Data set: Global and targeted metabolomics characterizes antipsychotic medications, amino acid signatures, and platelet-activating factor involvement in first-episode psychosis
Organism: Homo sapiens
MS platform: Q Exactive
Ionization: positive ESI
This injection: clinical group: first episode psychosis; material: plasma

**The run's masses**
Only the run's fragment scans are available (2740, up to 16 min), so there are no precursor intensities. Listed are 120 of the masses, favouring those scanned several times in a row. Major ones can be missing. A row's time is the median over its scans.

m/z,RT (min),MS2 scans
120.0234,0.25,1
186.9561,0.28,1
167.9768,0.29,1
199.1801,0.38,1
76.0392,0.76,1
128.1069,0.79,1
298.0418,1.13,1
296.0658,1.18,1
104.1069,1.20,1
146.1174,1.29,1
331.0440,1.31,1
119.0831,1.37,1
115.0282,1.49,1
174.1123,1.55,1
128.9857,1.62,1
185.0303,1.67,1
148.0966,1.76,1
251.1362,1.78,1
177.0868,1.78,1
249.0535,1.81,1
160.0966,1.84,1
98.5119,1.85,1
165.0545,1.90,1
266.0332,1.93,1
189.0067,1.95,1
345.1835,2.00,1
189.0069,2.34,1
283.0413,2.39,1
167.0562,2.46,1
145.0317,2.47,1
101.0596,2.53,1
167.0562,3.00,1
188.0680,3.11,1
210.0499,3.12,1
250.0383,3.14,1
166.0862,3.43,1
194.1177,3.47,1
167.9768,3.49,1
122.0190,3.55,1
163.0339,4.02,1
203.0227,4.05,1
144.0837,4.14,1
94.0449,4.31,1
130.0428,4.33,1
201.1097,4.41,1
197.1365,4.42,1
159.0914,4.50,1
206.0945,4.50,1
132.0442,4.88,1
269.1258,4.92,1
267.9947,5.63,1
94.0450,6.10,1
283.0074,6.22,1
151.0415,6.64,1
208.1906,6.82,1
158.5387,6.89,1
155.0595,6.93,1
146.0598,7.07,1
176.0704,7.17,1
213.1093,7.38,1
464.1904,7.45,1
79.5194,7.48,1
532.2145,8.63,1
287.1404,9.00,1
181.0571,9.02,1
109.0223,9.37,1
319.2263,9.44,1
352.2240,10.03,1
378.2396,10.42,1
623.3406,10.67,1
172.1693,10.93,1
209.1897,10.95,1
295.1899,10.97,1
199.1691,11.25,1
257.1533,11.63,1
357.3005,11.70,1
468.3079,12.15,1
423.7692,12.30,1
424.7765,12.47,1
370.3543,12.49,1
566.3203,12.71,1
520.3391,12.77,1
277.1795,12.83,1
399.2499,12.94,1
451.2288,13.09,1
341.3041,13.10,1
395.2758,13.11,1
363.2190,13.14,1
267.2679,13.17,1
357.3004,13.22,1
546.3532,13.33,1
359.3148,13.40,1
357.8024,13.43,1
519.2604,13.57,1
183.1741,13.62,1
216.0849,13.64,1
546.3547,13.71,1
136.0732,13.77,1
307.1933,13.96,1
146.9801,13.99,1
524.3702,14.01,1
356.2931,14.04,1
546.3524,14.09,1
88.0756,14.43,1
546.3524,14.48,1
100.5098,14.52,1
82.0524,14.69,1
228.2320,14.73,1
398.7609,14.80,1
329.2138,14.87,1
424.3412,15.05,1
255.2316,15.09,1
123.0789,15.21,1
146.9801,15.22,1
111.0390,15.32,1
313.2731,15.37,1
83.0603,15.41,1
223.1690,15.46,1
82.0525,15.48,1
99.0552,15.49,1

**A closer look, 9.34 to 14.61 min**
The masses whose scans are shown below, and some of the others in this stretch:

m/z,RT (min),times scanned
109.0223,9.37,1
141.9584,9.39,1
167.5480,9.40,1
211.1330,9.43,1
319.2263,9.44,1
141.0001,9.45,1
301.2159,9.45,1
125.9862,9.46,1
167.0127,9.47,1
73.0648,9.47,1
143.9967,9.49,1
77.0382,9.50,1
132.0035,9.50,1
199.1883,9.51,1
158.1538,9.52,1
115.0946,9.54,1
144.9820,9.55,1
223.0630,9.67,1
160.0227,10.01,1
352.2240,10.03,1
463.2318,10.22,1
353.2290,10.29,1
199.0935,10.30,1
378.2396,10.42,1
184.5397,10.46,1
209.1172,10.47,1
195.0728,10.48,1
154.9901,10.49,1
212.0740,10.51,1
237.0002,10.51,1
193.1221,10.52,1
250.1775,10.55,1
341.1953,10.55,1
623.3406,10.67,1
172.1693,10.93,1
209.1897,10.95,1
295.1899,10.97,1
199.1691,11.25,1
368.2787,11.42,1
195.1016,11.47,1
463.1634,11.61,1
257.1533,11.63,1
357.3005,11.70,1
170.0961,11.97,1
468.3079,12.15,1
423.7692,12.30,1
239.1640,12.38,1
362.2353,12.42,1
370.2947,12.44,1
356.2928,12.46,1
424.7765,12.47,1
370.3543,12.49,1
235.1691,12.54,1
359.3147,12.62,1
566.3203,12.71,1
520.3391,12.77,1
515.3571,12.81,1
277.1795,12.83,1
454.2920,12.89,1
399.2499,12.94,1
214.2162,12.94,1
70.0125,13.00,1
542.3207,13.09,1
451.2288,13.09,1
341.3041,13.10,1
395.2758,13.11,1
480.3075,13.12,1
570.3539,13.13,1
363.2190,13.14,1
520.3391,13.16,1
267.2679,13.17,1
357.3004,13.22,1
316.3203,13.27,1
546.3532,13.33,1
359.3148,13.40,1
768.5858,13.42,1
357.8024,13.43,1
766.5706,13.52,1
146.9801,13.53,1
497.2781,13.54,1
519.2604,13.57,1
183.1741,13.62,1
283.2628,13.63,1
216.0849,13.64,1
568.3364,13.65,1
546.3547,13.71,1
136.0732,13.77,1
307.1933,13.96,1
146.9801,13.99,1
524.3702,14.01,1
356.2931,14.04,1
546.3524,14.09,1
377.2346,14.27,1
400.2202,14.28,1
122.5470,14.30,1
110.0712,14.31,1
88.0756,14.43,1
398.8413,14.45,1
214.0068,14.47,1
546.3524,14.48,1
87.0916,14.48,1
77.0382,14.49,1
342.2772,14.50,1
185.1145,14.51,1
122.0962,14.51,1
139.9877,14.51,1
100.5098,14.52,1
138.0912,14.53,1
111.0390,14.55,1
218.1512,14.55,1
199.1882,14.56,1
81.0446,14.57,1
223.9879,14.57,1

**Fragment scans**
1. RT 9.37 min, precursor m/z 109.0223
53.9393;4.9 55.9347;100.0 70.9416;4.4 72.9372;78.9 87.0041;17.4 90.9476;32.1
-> Likely inorganic or metal-containing ion.

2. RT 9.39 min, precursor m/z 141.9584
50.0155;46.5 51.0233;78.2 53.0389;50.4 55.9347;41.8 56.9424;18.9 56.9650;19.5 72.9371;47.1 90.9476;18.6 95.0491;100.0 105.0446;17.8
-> Probably not a sample metabolite as such: iron adduct ion, FeC3H4NO2+.

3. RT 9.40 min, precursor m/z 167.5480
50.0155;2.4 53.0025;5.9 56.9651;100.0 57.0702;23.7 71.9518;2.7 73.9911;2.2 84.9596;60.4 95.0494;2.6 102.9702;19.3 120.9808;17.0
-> Likely inorganic or metal-containing ion.

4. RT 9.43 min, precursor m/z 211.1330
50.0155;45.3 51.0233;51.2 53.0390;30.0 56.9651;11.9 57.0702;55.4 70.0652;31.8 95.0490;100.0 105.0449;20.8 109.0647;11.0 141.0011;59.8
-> By mass alone: 109.0647 C7H9O+, 95.0490 C6H7O+, 57.0702 C4H9+, 53.0390 C4H5+, 51.0233 C4H3+. Formula: undetermined. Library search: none.

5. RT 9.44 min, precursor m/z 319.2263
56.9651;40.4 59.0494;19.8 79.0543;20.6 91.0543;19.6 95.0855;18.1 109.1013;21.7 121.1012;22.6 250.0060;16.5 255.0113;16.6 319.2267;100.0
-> Ion C20H31O3+, likely [M+H]+ of C20H30O3; structure open.
Structure candidates for C20H30O3 [M+H]+, most likely first: Isosteviol, CC12CCC3C(CCC4C(C)(C(=O)O)CCCC34C)(CC1=O)C2, p=0.19; Steviol, C=C1CC23CCC4C(C)(C(=O)O)CCCC4(C)C2CCC1(O)C3, p=0.09; Neotripterifordin, CC1(O)CC23CCC4C5(C)CCCC4(C(=O)OC5)C2CCC1C3, p=0.03; something else, p=0.69
Peaks: 59.0494 = C3H7O+; 79.0543 = C6H7+; 91.0543 = C7H7+; 95.0855 = C7H11+; 109.1013 = C8H13+; 121.1012 = C9H13+; 319.2267 = C20H31O3+ (precursor)

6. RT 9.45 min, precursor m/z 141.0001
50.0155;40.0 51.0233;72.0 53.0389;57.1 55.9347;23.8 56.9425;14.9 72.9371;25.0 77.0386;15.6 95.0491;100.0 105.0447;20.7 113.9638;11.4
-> Ion formula C6H5O2S+; adduct and structure open. Much of the strong signal is not assigned to this ion.

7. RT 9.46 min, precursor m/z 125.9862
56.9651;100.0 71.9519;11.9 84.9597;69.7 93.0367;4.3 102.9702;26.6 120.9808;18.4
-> Likely inorganic or metal-containing ion.

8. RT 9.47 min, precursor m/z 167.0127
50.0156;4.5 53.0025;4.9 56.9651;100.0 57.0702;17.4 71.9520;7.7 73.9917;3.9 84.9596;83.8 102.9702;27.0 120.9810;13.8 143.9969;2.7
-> Likely inorganic or metal-containing ion.

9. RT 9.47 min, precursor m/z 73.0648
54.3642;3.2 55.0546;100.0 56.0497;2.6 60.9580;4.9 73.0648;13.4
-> Ion C4H9O+, likely [M+H]+ of C4H8O; structure open. Likely class: Organooxygen compounds.
Structure candidates for C4H8O [M+H]+, most likely first: 2-methylpropanal, CC(C)C=O, p=0.17; 3-Buten-1-ol, C=CCCO, p=0.07; Cyclobutanol, OC1CCC1, p=0.06; Butanone, CCC(C)=O, p=0.06; something else, p=0.64
Peaks: 55.0546 = C4H7+ (H2O lost); 73.0648 = C4H9O+ (precursor)

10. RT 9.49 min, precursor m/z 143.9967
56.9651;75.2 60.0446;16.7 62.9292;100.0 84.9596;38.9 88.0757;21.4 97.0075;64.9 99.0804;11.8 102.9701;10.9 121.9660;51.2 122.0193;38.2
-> Likely inorganic or metal-containing ion. A better scan would help confirm this.

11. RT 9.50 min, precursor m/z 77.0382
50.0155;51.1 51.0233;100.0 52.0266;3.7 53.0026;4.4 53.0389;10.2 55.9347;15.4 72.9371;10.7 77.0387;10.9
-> Ion formula probably C6H5+. Possibly formed in the source.
Peaks: 50.0155 = C4H2+•; 51.0233 = C4H3+ (C2H2 lost); 77.0387 = C6H5+ (precursor)

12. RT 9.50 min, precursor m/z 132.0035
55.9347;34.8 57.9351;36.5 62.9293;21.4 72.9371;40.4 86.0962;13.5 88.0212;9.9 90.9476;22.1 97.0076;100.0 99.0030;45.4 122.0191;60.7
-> Likely inorganic or metal-containing ion. A better scan would help confirm this.

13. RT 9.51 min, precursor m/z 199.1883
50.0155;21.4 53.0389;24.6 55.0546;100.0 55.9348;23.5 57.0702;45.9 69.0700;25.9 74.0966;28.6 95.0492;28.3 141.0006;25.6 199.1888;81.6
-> Ion C12H24NO+, likely [M+H]+ of C12H23NO; structure open. What was isolated is the M+1 isotope of that ion.

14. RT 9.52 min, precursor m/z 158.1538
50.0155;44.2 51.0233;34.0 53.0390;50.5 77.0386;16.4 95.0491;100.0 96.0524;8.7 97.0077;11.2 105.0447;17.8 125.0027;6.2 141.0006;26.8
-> Ion formula probably C9H20NO+. This spectrum alone may not be enough to confirm it. Much of the strong signal is not assigned to this ion.

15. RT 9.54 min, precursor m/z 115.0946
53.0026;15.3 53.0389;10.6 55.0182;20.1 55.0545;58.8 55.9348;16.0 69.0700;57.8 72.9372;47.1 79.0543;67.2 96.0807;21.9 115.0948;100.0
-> [M+H]+ of C6H11NO; best candidate, uncertain: Caprolactam, OC1=NCCCCC1. What was isolated is the M+1 isotope of that ion.

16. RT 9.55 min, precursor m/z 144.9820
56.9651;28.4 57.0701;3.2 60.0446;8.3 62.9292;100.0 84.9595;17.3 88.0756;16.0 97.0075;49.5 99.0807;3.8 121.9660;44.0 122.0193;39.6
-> Likely inorganic or metal-containing ion. A better scan would help confirm this.

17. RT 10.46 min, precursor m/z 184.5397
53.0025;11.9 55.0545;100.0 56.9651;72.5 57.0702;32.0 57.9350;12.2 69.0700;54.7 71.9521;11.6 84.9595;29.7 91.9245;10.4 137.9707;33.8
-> Likely inorganic or metal-containing ion. A better scan would help confirm this.

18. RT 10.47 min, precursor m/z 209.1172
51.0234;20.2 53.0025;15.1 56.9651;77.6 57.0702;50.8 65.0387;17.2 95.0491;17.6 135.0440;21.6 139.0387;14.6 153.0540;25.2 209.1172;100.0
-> Ion formula probably C12H17O3+.
Peaks: 51.0234 = C4H3+; 53.0025 = C3HO+; 57.0702 = C4H9+; 65.0387 = C5H5+; 95.0491 = C6H7O+; 135.0440 = C8H7O2+ (C4H10O lost); 139.0387 = C7H7O3+ (C5H10 lost); 153.0540 = C8H9O3+ (C4H8 lost); 209.1172 = C12H17O3+ (precursor)

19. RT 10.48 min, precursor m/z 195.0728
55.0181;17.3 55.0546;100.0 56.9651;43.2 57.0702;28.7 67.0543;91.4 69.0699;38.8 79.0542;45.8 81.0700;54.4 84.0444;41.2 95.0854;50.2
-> By mass alone: 84.0444 C4H6NO+, 69.0699 C5H9+, 67.0543 C5H7+, 57.0702 C4H9+, 55.0546 C4H7+, 55.0181 C3H3O+. Formula: undetermined. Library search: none.

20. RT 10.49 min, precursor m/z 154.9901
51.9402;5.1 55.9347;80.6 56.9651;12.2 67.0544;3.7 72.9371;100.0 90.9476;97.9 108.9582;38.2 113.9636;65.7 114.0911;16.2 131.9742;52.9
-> Likely inorganic or metal-containing ion.

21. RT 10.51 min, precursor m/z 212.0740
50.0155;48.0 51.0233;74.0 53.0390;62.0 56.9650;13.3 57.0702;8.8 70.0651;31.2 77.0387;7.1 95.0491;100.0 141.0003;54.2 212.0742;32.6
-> Ion formula probably C10H14NO2S+.
Structure candidates for C10H13NO2S [M+H]+, most likely first: 1-(benzenesulfonyl)pyrrolidine, O=S(=O)(c1ccccc1)N1CCCC1, p=0.44; something else, p=0.56
Peaks: 50.0155 = C4H2+•; 51.0233 = C4H3+; 53.0390 = C4H5+; 57.0702 = C4H9+; 70.0651 = C4H8N+; 77.0387 = C6H5+; 95.0491 = C6H7O+; 141.0003 = C6H5O2S+ (C4H9N lost); 212.0742 = C10H14NO2S+ (precursor)

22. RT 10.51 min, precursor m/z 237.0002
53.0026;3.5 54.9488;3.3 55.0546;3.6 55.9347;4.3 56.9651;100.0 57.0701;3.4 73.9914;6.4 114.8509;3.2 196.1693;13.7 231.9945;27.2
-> Probably not a sample metabolite as such: calcium adduct ion, CaC8H9N2O2S+.

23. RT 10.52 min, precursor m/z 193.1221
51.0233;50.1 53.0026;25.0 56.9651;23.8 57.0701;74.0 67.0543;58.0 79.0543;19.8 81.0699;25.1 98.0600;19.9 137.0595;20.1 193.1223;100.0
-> Neutral losses: C4H8 to 137.0595. By mass alone: 81.0699 C6H9+, 79.0543 C6H7+, 67.0543 C5H7+, 57.0701 C4H9+, 51.0233 C4H3+. Formula: undetermined. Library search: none.

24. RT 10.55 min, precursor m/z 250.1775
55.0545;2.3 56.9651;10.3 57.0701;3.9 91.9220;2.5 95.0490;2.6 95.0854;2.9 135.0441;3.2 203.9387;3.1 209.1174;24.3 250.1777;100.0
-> Ion formula C13H25NNaO2+; adduct and structure open. Another ion of the same compound would help confirm this.

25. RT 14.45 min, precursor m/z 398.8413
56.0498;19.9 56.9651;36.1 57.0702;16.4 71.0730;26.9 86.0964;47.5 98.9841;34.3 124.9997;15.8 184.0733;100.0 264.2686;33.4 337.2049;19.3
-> By mass alone: 86.0964 C5H12N+, 57.0702 C4H9+, 56.0498 C3H6N+. Formula: undetermined. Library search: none.

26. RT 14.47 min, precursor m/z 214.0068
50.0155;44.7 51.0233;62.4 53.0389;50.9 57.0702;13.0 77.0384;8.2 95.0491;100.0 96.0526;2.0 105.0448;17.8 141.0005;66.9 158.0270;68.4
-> Formula: undetermined. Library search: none.

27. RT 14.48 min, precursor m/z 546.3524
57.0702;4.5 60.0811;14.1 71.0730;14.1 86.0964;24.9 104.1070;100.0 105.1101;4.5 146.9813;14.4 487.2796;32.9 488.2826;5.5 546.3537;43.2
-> Ion C26H54NNaO7P+, likely [M+Na]+ of C26H54NO7P; structure open. Likely class: Glycerophospholipids.
Peaks: 57.0702 = C4H9+; 60.0811 = C3H10N+; 86.0964 = C5H12N+; 104.1070 = C5H14NO+; 146.9813 = C2H5NaO4P+; 487.2796 = C23H45NaO7P+ (C3H9N lost); 546.3537 = C26H54NNaO7P+ (precursor)

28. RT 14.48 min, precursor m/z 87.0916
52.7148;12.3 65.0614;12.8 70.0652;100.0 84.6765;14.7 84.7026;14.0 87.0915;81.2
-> Ion C4H11N2+, likely [M+H]+ of C4H10N2; structure open.
Peaks: 70.0652 = C4H8N+ (NH3 lost); 87.0915 = C4H11N2+ (precursor)

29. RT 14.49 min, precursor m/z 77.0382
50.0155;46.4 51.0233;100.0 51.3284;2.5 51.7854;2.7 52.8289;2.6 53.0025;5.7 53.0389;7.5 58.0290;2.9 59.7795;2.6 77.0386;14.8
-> [M+H-H2O]+ of C6H6O; best candidate, uncertain: Phenol, Oc1ccccc1.
Structure candidates for C6H6O [M+H-H2O]+, most likely first: Phenol, Oc1ccccc1, p=0.67; something else, p=0.33
Peaks: 50.0155 = C4H2+•; 51.0233 = C4H3+ (C2H2 lost); 77.0386 = C6H5+ (precursor)

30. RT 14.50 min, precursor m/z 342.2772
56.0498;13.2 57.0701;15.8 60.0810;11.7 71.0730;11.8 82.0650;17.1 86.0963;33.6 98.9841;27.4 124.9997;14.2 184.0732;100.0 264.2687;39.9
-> By mass alone: 86.0963 C5H12N+, 82.0650 C5H8N+, 60.0810 C3H10N+, 57.0701 C4H9+, 56.0498 C3H6N+. Formula: undetermined. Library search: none.

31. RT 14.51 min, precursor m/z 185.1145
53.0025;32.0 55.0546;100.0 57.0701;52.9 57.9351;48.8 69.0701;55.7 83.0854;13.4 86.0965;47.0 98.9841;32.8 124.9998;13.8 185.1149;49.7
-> By mass alone: 57.0701 C4H9+. Formula: undetermined. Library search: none.

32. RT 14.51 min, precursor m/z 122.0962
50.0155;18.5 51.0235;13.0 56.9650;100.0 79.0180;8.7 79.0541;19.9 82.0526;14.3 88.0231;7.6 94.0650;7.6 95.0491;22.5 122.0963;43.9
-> Ion formula C8H12N+; adduct and structure open. A better scan would help confirm this. Much of the strong signal is not assigned to this ion.

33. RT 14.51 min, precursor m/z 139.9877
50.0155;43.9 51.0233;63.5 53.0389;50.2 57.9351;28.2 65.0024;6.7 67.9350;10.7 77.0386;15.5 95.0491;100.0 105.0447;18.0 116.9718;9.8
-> Formula: undetermined. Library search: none.

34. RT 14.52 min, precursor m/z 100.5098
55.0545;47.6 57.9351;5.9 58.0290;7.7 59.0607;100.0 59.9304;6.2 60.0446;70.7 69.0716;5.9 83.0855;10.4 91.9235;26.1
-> Formula: undetermined. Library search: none.

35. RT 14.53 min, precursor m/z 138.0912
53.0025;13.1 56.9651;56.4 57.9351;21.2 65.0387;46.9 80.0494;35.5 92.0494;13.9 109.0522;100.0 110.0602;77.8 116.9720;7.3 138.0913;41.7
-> [M+H]+ of C8H11NO; best candidate, uncertain: p-phenetidine, CCOc1ccc(N)cc1.
Structure candidates for C8H11NO [M+H]+, most likely first: p-phenetidine, CCOc1ccc(N)cc1, p=0.60; o-phenetidine, CCOc1ccccc1N, p=0.05; something else, p=0.35
Peaks: 53.0025 = C3HO+ (C5H11N lost); 65.0387 = C5H5+ (C3H7NO lost); 80.0494 = C5H6N+ (C3H6O lost); 92.0494 = C6H6N+ (C2H6O lost); 109.0522 = C6H7NO+•; 110.0602 = C6H8NO+ (C2H4 lost); 138.0913 = C8H12NO+ (precursor)

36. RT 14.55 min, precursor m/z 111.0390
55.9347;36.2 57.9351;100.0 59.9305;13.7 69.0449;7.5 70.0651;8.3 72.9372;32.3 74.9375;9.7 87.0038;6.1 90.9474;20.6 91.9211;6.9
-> Likely inorganic or metal-containing ion.

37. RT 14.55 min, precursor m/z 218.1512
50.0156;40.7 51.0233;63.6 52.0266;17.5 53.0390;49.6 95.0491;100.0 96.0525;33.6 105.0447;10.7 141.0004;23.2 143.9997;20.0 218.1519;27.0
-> Ion C12H21NNaO+, likely [M+Na]+ of C12H21NO; structure open. Another ion of the same compound would help confirm this.
Peaks: 50.0156 = C4H2+•; 51.0233 = C4H3+; 53.0390 = C4H5+; 95.0491 = C6H7O+; 218.1519 = C12H21NNaO+ (precursor)

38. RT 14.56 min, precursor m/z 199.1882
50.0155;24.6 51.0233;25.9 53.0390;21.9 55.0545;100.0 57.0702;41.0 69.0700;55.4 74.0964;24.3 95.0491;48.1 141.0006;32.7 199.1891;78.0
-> Ion C12H24NO+, likely [M+H]+ of C12H23NO; structure open. What was isolated is the M+1 isotope of that ion.

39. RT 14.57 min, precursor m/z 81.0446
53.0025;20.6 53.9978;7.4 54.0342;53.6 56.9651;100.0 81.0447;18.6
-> Ion formula probably C4H5N2+. Much of the strong signal is not assigned to this ion.

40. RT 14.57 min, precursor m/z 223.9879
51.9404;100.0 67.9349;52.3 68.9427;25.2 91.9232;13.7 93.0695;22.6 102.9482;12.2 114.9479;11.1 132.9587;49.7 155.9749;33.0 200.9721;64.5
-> Likely inorganic or metal-containing ion.

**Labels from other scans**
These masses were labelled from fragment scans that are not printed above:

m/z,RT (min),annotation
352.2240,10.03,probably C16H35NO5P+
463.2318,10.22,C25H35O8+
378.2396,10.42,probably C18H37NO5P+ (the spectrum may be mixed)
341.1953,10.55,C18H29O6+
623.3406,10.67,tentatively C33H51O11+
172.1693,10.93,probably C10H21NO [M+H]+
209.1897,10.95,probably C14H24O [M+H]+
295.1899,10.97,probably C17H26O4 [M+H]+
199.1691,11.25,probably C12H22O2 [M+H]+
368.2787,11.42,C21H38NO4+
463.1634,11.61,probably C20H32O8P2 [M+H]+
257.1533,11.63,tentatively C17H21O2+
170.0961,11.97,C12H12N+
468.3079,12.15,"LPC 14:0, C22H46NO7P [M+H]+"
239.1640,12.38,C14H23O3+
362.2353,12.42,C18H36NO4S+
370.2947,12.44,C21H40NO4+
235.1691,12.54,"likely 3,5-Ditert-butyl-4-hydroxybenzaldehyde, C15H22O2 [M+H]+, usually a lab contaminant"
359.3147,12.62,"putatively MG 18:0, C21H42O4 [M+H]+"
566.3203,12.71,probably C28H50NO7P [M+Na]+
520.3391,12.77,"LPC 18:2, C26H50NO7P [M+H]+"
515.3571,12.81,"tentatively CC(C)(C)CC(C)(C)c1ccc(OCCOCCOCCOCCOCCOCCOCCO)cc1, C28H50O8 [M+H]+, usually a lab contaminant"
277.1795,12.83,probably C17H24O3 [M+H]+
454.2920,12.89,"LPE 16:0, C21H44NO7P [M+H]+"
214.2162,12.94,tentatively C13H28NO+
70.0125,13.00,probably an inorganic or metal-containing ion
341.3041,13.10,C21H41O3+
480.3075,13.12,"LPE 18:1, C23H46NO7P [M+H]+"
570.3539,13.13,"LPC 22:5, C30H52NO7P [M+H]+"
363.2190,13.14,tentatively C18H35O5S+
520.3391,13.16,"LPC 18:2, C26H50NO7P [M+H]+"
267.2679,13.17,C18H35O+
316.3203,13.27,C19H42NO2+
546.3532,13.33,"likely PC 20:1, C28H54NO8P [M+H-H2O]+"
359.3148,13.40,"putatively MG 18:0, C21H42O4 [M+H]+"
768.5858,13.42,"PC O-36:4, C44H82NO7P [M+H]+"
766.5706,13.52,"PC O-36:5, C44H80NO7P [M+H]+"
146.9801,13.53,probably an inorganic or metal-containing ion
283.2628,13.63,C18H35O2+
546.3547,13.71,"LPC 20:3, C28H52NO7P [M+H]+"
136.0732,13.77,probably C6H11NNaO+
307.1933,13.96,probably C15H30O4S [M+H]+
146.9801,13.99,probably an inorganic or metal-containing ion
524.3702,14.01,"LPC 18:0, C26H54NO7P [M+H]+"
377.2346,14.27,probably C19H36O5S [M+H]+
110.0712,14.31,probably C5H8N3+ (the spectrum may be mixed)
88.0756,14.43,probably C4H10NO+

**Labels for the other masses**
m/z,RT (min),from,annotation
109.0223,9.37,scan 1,probably an inorganic or metal-containing ion
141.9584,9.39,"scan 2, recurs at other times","probably an iron adduct ion (perhaps background, or a peak's tail)"
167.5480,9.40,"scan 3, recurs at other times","probably an inorganic or metal-containing ion (perhaps background, or a peak's tail)"
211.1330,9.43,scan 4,unassigned
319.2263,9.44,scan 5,probably C20H30O3 [M+H]+
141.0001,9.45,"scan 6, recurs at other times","probably C6H5O2S+ (the spectrum may be mixed) (perhaps background, or a peak's tail)"
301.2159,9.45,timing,probably [M+H-H2O]+ of the molecule that gives 319.2263 (C20H30O3)
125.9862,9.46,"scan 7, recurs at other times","probably an inorganic or metal-containing ion (perhaps background, or a peak's tail)"
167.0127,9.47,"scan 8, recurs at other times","probably an inorganic or metal-containing ion (perhaps background, or a peak's tail)"
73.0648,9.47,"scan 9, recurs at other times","probably C4H8O [M+H]+ (perhaps background, or a peak's tail)"
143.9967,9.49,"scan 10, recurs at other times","probably an inorganic or metal-containing ion (perhaps background, or a peak's tail)"
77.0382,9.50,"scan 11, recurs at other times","tentatively C6H5+ (perhaps background, or a peak's tail)"
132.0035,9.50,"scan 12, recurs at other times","probably an inorganic or metal-containing ion (perhaps background, or a peak's tail)"
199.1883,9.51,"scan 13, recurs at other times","perhaps an isotope peak of C12H24NO+ (perhaps background, or a peak's tail)"
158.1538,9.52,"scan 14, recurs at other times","tentatively C9H20NO+ (the spectrum may be mixed) (perhaps background, or a peak's tail)"
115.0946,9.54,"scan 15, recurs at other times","perhaps an isotope peak of C6H12NO+ (perhaps background, or a peak's tail)"
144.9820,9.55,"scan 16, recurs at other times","probably an inorganic or metal-containing ion (perhaps background, or a peak's tail)"
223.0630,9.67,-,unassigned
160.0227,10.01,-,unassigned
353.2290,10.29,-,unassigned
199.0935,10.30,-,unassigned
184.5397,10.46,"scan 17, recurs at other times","probably an inorganic or metal-containing ion (perhaps background, or a peak's tail)"
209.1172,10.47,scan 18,tentatively C12H17O3+
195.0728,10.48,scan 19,unassigned
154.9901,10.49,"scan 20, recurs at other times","probably an inorganic or metal-containing ion (perhaps background, or a peak's tail)"
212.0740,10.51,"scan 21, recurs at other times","tentatively C10H14NO2S+ (perhaps background, or a peak's tail)"
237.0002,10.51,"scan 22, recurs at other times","probably a calcium adduct ion (perhaps background, or a peak's tail)"
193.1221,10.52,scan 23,unassigned
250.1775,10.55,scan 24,probably C13H25NNaO2+
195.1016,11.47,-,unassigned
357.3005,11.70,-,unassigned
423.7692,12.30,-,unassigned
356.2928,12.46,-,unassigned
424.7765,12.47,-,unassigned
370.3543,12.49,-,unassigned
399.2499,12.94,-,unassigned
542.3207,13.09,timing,probably [M+Na]+ of the molecule that gives 520.3391 (LPC 18:2)
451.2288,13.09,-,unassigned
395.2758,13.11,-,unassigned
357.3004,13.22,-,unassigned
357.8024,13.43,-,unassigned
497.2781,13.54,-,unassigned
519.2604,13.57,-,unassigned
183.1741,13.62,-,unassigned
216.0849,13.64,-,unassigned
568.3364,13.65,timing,probably [M+Na]+ of the molecule that gives 546.3547 (LPC 20:3)
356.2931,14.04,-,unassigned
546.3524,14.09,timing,probably [M+Na]+ of the molecule that gives 524.3702 (LPC 18:0)
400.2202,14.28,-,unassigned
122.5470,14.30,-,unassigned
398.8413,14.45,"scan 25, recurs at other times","unassigned (perhaps background, or a peak's tail)"
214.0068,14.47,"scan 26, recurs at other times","unassigned (perhaps background, or a peak's tail)"
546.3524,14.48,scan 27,probably C26H54NO7P [M+Na]+
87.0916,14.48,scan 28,probably C4H10N2 [M+H]+
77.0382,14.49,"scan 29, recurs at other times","tentatively Phenol, C6H6O [M+H-H2O]+ (perhaps background, or a peak's tail)"
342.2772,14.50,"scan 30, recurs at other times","unassigned (perhaps background, or a peak's tail)"
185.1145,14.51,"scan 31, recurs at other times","unassigned (perhaps background, or a peak's tail)"
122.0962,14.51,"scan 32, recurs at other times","probably C8H12N+ (the spectrum may be mixed) (perhaps background, or a peak's tail)"
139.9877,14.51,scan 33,unassigned
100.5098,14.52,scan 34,unassigned
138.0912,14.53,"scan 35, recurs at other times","tentatively p-phenetidine, C8H11NO [M+H]+ (perhaps background, or a peak's tail)"
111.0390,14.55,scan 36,probably an inorganic or metal-containing ion
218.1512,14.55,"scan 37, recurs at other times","probably C12H21NO [M+Na]+ (perhaps background, or a peak's tail)"
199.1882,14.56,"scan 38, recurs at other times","perhaps an isotope peak of C12H24NO+ (perhaps background, or a peak's tail)"
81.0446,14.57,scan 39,tentatively C4H5N2+ (the spectrum may be mixed)
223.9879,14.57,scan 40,probably an inorganic or metal-containing ion

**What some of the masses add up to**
- At 9.44 min, 2 masses probably come from one molecule, C20H30O3: 319.2263 [M+H]+ and 301.2159 [M+H-H2O]+.
- At 13.16 min, 2 masses probably come from one molecule, LPC 18:2 (C26H50NO7P): 520.3391 [M+H]+ and 542.3207 [M+Na]+.
- At 13.71 min, 2 masses probably come from one molecule, LPC 20:3 (C28H52NO7P): 546.3547 [M+H]+ and 568.3364 [M+Na]+.
- At 14.01 min, 2 masses probably come from one molecule, LPC 18:0 (C26H54NO7P): 524.3702 [M+H]+ and 546.3524 [M+Na]+.